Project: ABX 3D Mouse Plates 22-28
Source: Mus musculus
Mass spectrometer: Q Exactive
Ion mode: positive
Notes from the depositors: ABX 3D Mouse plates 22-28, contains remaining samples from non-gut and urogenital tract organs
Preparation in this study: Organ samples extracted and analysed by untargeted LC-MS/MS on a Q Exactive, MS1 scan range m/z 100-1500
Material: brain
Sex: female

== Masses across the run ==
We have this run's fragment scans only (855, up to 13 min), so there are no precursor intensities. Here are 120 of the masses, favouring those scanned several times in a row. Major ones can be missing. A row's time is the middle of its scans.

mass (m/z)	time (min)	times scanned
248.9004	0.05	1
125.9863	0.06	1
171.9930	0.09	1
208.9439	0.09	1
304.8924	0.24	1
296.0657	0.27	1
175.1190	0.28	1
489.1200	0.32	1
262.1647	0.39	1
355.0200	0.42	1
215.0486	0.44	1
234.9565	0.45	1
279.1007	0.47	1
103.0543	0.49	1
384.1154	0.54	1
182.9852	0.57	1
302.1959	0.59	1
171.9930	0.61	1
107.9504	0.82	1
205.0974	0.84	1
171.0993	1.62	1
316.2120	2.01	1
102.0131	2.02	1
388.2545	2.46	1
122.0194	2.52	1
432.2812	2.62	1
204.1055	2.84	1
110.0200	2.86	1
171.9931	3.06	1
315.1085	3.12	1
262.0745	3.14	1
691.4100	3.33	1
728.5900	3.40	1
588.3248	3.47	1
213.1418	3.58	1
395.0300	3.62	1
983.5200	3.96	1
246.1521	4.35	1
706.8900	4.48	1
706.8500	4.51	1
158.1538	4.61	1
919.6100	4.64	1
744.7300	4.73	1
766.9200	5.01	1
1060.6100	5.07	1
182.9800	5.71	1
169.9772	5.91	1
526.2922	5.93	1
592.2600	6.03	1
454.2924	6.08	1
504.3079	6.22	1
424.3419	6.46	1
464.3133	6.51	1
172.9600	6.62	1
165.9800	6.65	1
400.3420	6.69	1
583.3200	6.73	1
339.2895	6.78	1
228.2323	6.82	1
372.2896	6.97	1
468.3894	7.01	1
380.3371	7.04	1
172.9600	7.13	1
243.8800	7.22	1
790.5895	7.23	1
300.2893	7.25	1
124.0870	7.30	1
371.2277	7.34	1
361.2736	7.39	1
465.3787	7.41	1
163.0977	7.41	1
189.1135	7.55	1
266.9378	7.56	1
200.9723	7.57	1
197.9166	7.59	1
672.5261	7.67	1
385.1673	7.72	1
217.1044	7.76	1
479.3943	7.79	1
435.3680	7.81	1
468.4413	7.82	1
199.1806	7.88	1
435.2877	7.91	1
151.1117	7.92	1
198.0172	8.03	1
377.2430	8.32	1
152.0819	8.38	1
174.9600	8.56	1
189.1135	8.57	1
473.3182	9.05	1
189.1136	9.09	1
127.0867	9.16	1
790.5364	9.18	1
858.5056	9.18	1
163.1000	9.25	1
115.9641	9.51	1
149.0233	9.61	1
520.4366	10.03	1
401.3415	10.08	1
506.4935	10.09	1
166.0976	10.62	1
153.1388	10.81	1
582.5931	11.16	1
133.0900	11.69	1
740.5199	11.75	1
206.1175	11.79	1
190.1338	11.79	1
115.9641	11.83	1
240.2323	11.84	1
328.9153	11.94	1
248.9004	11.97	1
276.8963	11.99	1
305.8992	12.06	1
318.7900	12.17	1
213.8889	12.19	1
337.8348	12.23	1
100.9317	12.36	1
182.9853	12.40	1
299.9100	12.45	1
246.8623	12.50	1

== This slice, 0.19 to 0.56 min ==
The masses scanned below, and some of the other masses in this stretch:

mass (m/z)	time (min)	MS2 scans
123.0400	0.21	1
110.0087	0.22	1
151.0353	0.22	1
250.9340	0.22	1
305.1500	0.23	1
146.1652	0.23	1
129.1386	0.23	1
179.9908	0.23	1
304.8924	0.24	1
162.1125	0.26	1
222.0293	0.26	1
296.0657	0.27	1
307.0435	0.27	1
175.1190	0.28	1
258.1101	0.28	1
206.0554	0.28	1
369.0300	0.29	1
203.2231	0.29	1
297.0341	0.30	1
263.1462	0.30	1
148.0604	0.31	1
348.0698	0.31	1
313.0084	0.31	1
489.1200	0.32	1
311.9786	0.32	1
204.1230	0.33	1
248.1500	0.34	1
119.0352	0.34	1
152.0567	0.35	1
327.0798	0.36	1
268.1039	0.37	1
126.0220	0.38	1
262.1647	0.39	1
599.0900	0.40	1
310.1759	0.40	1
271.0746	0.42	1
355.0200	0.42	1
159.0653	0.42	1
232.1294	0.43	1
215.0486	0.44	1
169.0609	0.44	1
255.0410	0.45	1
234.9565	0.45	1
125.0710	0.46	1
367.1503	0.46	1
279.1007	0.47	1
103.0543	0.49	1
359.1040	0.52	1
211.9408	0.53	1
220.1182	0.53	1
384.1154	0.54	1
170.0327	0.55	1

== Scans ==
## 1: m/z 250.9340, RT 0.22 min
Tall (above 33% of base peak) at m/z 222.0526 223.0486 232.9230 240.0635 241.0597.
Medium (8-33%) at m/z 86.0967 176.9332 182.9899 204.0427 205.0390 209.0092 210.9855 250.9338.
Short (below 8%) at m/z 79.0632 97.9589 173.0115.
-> Precursor loses H2O to 232.9230, C2H2O3 to 176.9332. No formula scored well. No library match.

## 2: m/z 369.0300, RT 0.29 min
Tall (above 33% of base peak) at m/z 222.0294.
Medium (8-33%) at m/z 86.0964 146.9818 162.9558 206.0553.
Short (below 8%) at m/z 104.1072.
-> Small ions: 104.1072 C5H14NO+, 86.0964 C5H12N+. No formula scored well. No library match.

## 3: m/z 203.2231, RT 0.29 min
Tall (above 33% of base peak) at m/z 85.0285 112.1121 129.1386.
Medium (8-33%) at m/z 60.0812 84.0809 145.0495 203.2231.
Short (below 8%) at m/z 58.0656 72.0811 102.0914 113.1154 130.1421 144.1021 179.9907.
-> C10H26N4, seen as [M+H]+; assigned to Spermine, NCCCNCCCCNCCCN. Much of the strong signal is not assigned to this ion.

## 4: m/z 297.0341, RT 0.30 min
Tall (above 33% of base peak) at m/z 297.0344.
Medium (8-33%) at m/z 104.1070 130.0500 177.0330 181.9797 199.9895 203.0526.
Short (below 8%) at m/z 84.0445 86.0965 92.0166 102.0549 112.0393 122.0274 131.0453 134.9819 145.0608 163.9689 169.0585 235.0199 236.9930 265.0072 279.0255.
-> Tentative composition C7H15NaO9P+. This ion alone may not settle the call.

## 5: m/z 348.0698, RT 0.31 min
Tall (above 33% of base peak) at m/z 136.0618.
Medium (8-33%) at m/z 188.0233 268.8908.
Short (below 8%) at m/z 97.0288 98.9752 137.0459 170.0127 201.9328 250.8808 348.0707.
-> [M+H]+ of C10H14N5O7P; best candidate, uncertain: adenosine 5'-monophosphate, Nc1ncnc2c1ncn2C1OC(COP(=O)(O)O)C(O)C1O. Class: Purine nucleotides.
Peaks:
  97.0288: C5H5O2+
  136.0618: C5H6N5+
  137.0459: C5H5N4O+
  188.0233: C7H9O4P+•
  348.0707: C10H15N5O7P+ (precursor)
Ranked candidates for C10H14N5O7P [M+H]+:
  0.61 adenosine 5'-monophosphate, Nc1ncnc2c1ncn2C1OC(COP(=O)(O)O)C(O)C1O
  0.05 7-(5-O-phosphono-ribofuranosyl)-7H-purin-2-amine, N=c1nc2ncn(C3OC(COP(=O)(O)O)C(O)C3O)c2c[nH]1
  0.04 Alpha-adenosine monophosphate, Nc1ncnc2ncn(C3OC(COP(=O)(O)O)C(O)C3O)c12
  0.03 2'-Adenylic acid, Nc1ncnc2c1ncn2C1OC(CO)C(O)C1OP(=O)(O)O
  0.27 not listed

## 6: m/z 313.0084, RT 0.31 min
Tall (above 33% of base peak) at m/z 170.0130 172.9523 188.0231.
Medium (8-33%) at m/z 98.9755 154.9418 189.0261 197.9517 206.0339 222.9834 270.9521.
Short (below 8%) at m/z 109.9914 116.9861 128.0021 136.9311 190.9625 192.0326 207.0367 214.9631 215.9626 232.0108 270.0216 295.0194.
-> Tentative composition C7H15KO9P+. This ion alone may not settle the call. Much of the strong signal is not assigned to this ion.

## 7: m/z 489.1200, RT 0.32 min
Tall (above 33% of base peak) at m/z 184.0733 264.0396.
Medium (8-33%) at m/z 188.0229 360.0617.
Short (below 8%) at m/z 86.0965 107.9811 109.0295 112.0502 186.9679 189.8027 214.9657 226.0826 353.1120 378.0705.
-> Small ions: 112.0502 C4H6N3O+. Ranked ion formulas (unconfirmed): C23H20F3N4O3S+, score 0.27. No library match.

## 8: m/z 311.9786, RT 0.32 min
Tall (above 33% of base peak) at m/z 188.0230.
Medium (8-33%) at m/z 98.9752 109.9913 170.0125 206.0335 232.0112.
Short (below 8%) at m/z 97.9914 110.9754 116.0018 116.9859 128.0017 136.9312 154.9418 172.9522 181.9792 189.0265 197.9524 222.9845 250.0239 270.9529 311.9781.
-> Reads as metal adduct ion.

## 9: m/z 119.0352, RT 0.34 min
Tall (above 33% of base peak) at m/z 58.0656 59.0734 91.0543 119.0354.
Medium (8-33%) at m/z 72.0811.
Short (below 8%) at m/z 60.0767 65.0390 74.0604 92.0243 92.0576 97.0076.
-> Composition C5H3N4+; not identified further. This ion alone may not settle the call.

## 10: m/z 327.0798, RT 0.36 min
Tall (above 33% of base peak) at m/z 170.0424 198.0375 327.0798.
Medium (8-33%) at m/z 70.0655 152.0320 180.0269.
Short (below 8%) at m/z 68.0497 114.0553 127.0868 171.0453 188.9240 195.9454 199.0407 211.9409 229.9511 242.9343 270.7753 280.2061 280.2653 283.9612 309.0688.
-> Likely spaglumic acid, CC(=O)NC(CC(=O)O)C(=O)NC(CCC(=O)O)C(=O)O or a close isomer (C11H16N2O8, [M+Na]+). Class: Carboxylic acids and derivatives.
Peaks:
  70.0655: C4H8N+
  114.0553: C5H8NO2+
  152.0320: C5H7NNaO3+
  170.0424: C5H9NNaO4+
  180.0269: C6H7NNaO4+
  198.0375: C6H9NNaO5+
  327.0798: C11H16N2NaO8+ (precursor)

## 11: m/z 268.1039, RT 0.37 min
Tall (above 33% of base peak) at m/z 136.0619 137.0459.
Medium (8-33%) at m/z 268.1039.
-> Likely Adenosine, Nc1ncnc2c1ncn2C1OC(CO)C(O)C1O (C10H13N5O4, [M+H]+). Class: Purine nucleosides.
Peaks:
  136.0619: C5H6N5+ protonated adenine
  137.0459: C5H5N4O+
  268.1039: C10H14N5O4+ (precursor)
Ranked candidates for C10H13N5O4 [M+H]+:
  0.83 Adenosine, Nc1ncnc2c1ncn2C1OC(CO)C(O)C1O
  0.17 not listed

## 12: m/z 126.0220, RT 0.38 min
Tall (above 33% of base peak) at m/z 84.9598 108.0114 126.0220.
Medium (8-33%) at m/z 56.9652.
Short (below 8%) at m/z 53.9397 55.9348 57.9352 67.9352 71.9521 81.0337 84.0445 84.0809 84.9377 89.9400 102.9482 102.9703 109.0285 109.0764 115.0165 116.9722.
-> C2H7NO3S, seen as [M+H]+; assigned to Taurine, NCCS(=O)(=O)O.

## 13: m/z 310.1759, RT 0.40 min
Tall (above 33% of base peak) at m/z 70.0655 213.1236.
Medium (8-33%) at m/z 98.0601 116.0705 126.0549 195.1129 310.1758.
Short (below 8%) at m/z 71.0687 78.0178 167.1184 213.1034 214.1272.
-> Likely Pro-Pro-Pro, O=C(O)C1CCCN1C(=O)C1CCCN1C(=O)C1CCCN1 or a close isomer (C15H23N3O4, [M+H]+). Class: Polypeptides.
Peaks:
  70.0655: C4H8N+
  98.0601: C5H8NO+
  116.0705: C5H10NO2+
  126.0549: C6H8NO2+
  195.1129: C10H15N2O2+
  213.1236: C10H17N2O3+
  310.1758: C15H24N3O4+ (precursor)

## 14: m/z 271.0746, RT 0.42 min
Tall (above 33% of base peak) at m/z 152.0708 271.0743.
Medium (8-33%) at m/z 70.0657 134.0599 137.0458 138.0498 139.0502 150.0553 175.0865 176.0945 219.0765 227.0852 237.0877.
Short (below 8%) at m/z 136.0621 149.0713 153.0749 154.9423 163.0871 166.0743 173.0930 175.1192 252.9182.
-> Tentative composition C11H15N2O4S+.
Peaks:
  70.0657: C4H8N+
  134.0599: C8H8NO+
  138.0498: C8H10S+•
  139.0502: C6H7N2O2+
  149.0713: C8H9N2O+
  150.0553: C8H8NO2+
  152.0708: C8H10NO2+
  175.0865: C10H11N2O+
  176.0945: C10H12N2O+•
  219.0765: C11H11N2O3+
  227.0852: C10H15N2O2S+
  237.0877: C11H13N2O4+
  271.0743: C11H15N2O4S+ (precursor)
Ranked candidates for C11H14N2O4S [M+H]+:
  0.50 Cc1ncc(CO)c(C2NC(C(=O)O)CS2)c1O
  0.50 not listed

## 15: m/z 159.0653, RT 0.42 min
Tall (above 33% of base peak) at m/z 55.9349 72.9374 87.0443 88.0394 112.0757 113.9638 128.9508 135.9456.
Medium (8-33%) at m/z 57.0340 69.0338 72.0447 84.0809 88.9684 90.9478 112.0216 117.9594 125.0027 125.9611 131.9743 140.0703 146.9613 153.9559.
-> Small ions: 88.0394 C3H6NO2+, 87.0443 C4H7O2+, 69.0338 C4H5O+, 57.0340 C3H5O+. No formula scored well. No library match.

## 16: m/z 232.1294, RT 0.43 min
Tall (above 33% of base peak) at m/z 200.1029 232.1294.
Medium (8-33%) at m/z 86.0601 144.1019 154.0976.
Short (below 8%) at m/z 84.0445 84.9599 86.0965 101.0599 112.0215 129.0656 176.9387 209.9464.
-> Likely formula C9H17N3O4 ([M+H]+, ion C9H18N3O4+). Class: Carboxylic acids and derivatives. This scan alone may not settle the call.
Peaks:
  86.0601: C4H8NO+
  144.1019: C7H14NO2+
  154.0976: C7H12N3O+
  200.1029: C8H14N3O3+
  232.1294: C9H18N3O4+ (precursor)

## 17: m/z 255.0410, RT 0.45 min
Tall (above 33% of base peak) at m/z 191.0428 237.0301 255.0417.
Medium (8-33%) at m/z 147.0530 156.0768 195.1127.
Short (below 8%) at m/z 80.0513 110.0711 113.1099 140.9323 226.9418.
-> Tentative composition C8H12N2NaO4S+.
Peaks:
  147.0530: C6H8N2NaO+
  191.0428: C7H8N2NaO3+
  237.0301: C8H10N2NaO3S+
  255.0417: C8H12N2NaO4S+ (precursor)

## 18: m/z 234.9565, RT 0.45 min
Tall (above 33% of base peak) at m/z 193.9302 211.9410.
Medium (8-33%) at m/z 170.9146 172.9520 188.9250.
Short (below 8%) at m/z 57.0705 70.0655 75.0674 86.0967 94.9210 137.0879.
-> Reads as inorganic or metal-containing ion.

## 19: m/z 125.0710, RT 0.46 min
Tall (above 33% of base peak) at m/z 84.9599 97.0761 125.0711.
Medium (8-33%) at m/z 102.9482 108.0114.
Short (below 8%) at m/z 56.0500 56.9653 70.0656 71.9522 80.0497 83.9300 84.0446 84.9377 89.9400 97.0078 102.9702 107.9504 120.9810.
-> Likely formula C6H8N2O ([M+H]+, ion C6H9N2O+).

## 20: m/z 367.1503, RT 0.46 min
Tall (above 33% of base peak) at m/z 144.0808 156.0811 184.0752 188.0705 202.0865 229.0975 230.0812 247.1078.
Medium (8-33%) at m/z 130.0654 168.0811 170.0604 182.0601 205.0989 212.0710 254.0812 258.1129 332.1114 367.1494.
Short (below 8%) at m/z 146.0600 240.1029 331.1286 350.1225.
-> Precursor loses C6H10O5 to 205.0989. Ranked ion formulas (unconfirmed): C17H23N2O7+, score 0.92. Top candidate: [M+H]+ of C17H22N2O7. Under C17H23N2O7+: fragments: 350.1225 C17H20NO7+, 331.1286 C17H19N2O5+, 258.1129 C15H16NO3+, 254.0812 C15H12NO3+, 247.1078 C13H15N2O3+, 240.1029 C15H14NO2+, 230.0812 C13H12NO3+, 229.0975 C13H13N2O2+, 202.0865 C12H12NO2+, 188.0705 C11H10NO2+, 184.0752 C12H10NO+, 182.0601 C12H8NO+, 170.0604 C11H8NO+, 168.0811 C12H10N+, 156.0811 C11H10N+, 146.0600 C9H8NO+, 144.0808 C10H10N+, 130.0654 C9H8N+. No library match.

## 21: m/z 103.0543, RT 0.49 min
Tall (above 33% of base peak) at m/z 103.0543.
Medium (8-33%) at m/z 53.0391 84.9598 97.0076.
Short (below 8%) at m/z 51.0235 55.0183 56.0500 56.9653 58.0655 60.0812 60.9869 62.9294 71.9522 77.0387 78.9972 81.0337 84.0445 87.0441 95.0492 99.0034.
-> Composition C8H7+; not identified further. This scan alone may not settle the call.

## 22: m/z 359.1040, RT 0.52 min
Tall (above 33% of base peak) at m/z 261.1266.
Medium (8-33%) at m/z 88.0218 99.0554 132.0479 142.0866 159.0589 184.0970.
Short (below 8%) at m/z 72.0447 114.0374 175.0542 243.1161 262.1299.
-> Likely Phosphopantetheine, CC(C)(COP(=O)(O)O)C(O)C(=O)NCCC(=O)NCCS (C11H23N2O7PS, [M+H]+). Class: Organic phosphoric acids and derivatives.
Peaks:
  88.0218: C3H6NS+
  99.0554: C4H7N2O+
  132.0479: C5H10NOS+ from *CCC(=O)NCCS
  142.0866: C7H12NO2+
  159.0589: C6H11N2OS+
  184.0970: C9H14NO3+
  261.1266: C11H21N2O3S+ from *CC(C)(C)C(O)C(=O)NCCC(=O)NCCS
Ranked candidates for C11H23N2O7PS [M+H]+:
  0.79 Phosphopantetheine, CC(C)(COP(=O)(O)O)C(O)C(=O)NCCC(=O)NCCS
  0.21 not listed

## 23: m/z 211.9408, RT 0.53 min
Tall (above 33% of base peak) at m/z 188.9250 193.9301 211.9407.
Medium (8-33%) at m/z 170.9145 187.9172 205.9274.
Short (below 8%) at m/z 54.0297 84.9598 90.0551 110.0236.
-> Reads as inorganic or metal-containing ion.

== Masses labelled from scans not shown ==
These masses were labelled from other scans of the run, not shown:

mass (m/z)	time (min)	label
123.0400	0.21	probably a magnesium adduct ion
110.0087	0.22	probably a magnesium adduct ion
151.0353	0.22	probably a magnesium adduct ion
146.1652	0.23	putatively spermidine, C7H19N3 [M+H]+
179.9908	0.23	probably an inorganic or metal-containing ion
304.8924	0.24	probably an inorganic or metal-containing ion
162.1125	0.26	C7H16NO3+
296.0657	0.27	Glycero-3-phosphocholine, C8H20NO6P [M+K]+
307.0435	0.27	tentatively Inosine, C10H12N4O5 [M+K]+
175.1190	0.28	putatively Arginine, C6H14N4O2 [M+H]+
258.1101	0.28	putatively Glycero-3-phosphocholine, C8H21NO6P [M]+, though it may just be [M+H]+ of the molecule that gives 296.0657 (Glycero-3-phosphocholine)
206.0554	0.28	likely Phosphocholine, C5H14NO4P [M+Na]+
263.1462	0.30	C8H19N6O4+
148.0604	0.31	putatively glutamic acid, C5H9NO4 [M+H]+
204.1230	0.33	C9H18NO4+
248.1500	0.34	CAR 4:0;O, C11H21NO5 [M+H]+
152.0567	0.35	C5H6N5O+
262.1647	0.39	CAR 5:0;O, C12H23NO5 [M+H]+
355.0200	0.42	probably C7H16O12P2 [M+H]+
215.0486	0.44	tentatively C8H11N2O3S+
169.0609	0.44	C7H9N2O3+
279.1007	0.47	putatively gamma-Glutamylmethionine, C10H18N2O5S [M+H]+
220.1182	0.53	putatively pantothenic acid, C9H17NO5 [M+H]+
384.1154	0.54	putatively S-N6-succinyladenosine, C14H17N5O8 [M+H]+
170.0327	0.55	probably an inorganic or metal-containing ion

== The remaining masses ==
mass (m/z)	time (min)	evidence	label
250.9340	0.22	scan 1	no label
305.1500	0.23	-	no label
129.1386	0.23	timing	probably [M+H-NH3]+ of the molecule that gives 146.1652 (putatively spermidine)
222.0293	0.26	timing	probably [M+K]+ of the molecule that gives 206.0554 (likely Phosphocholine)
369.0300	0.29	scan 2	no label
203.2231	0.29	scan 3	likely Spermine, C10H26N4 [M+H]+ (the spectrum may be mixed)
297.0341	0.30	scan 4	tentatively C7H15NaO9P+
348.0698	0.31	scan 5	tentatively adenosine 5'-monophosphate, C10H14N5O7P [M+H]+
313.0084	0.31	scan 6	tentatively C7H15KO9P+ (the spectrum may be mixed)
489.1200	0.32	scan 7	no label
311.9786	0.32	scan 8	probably a metal adduct ion
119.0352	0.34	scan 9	probably C5H3N4+
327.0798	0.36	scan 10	likely spaglumic acid or an isomer, C11H16N2O8 [M+Na]+
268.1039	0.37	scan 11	likely Adenosine, C10H13N5O4 [M+H]+
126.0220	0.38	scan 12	likely Taurine, C2H7NO3S [M+H]+
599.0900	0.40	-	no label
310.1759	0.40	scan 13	likely Pro-Pro-Pro or an isomer, C15H23N3O4 [M+H]+
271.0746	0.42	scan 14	tentatively C11H15N2O4S+
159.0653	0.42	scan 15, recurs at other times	no label (perhaps background, or a peak's tail)
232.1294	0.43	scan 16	probably C9H17N3O4 [M+H]+
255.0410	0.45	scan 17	tentatively C8H12N2NaO4S+
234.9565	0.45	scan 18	probably an inorganic or metal-containing ion
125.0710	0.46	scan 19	probably C6H8N2O [M+H]+
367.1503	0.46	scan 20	no label
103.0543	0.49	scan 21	probably C8H7+
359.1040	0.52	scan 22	likely Phosphopantetheine, C11H23N2O7PS [M+H]+
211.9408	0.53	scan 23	probably an inorganic or metal-containing ion

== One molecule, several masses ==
- At 0.23 min, 2 masses probably come from one molecule, putatively spermidine (C7H19N3): 146.1652 [M+H]+ and 129.1386 [M+H-NH3]+.
- At 0.28 min, 2 masses probably come from one molecule, likely Phosphocholine (C5H14NO4P): 206.0554 [M+Na]+ and 222.0293 [M+K]+.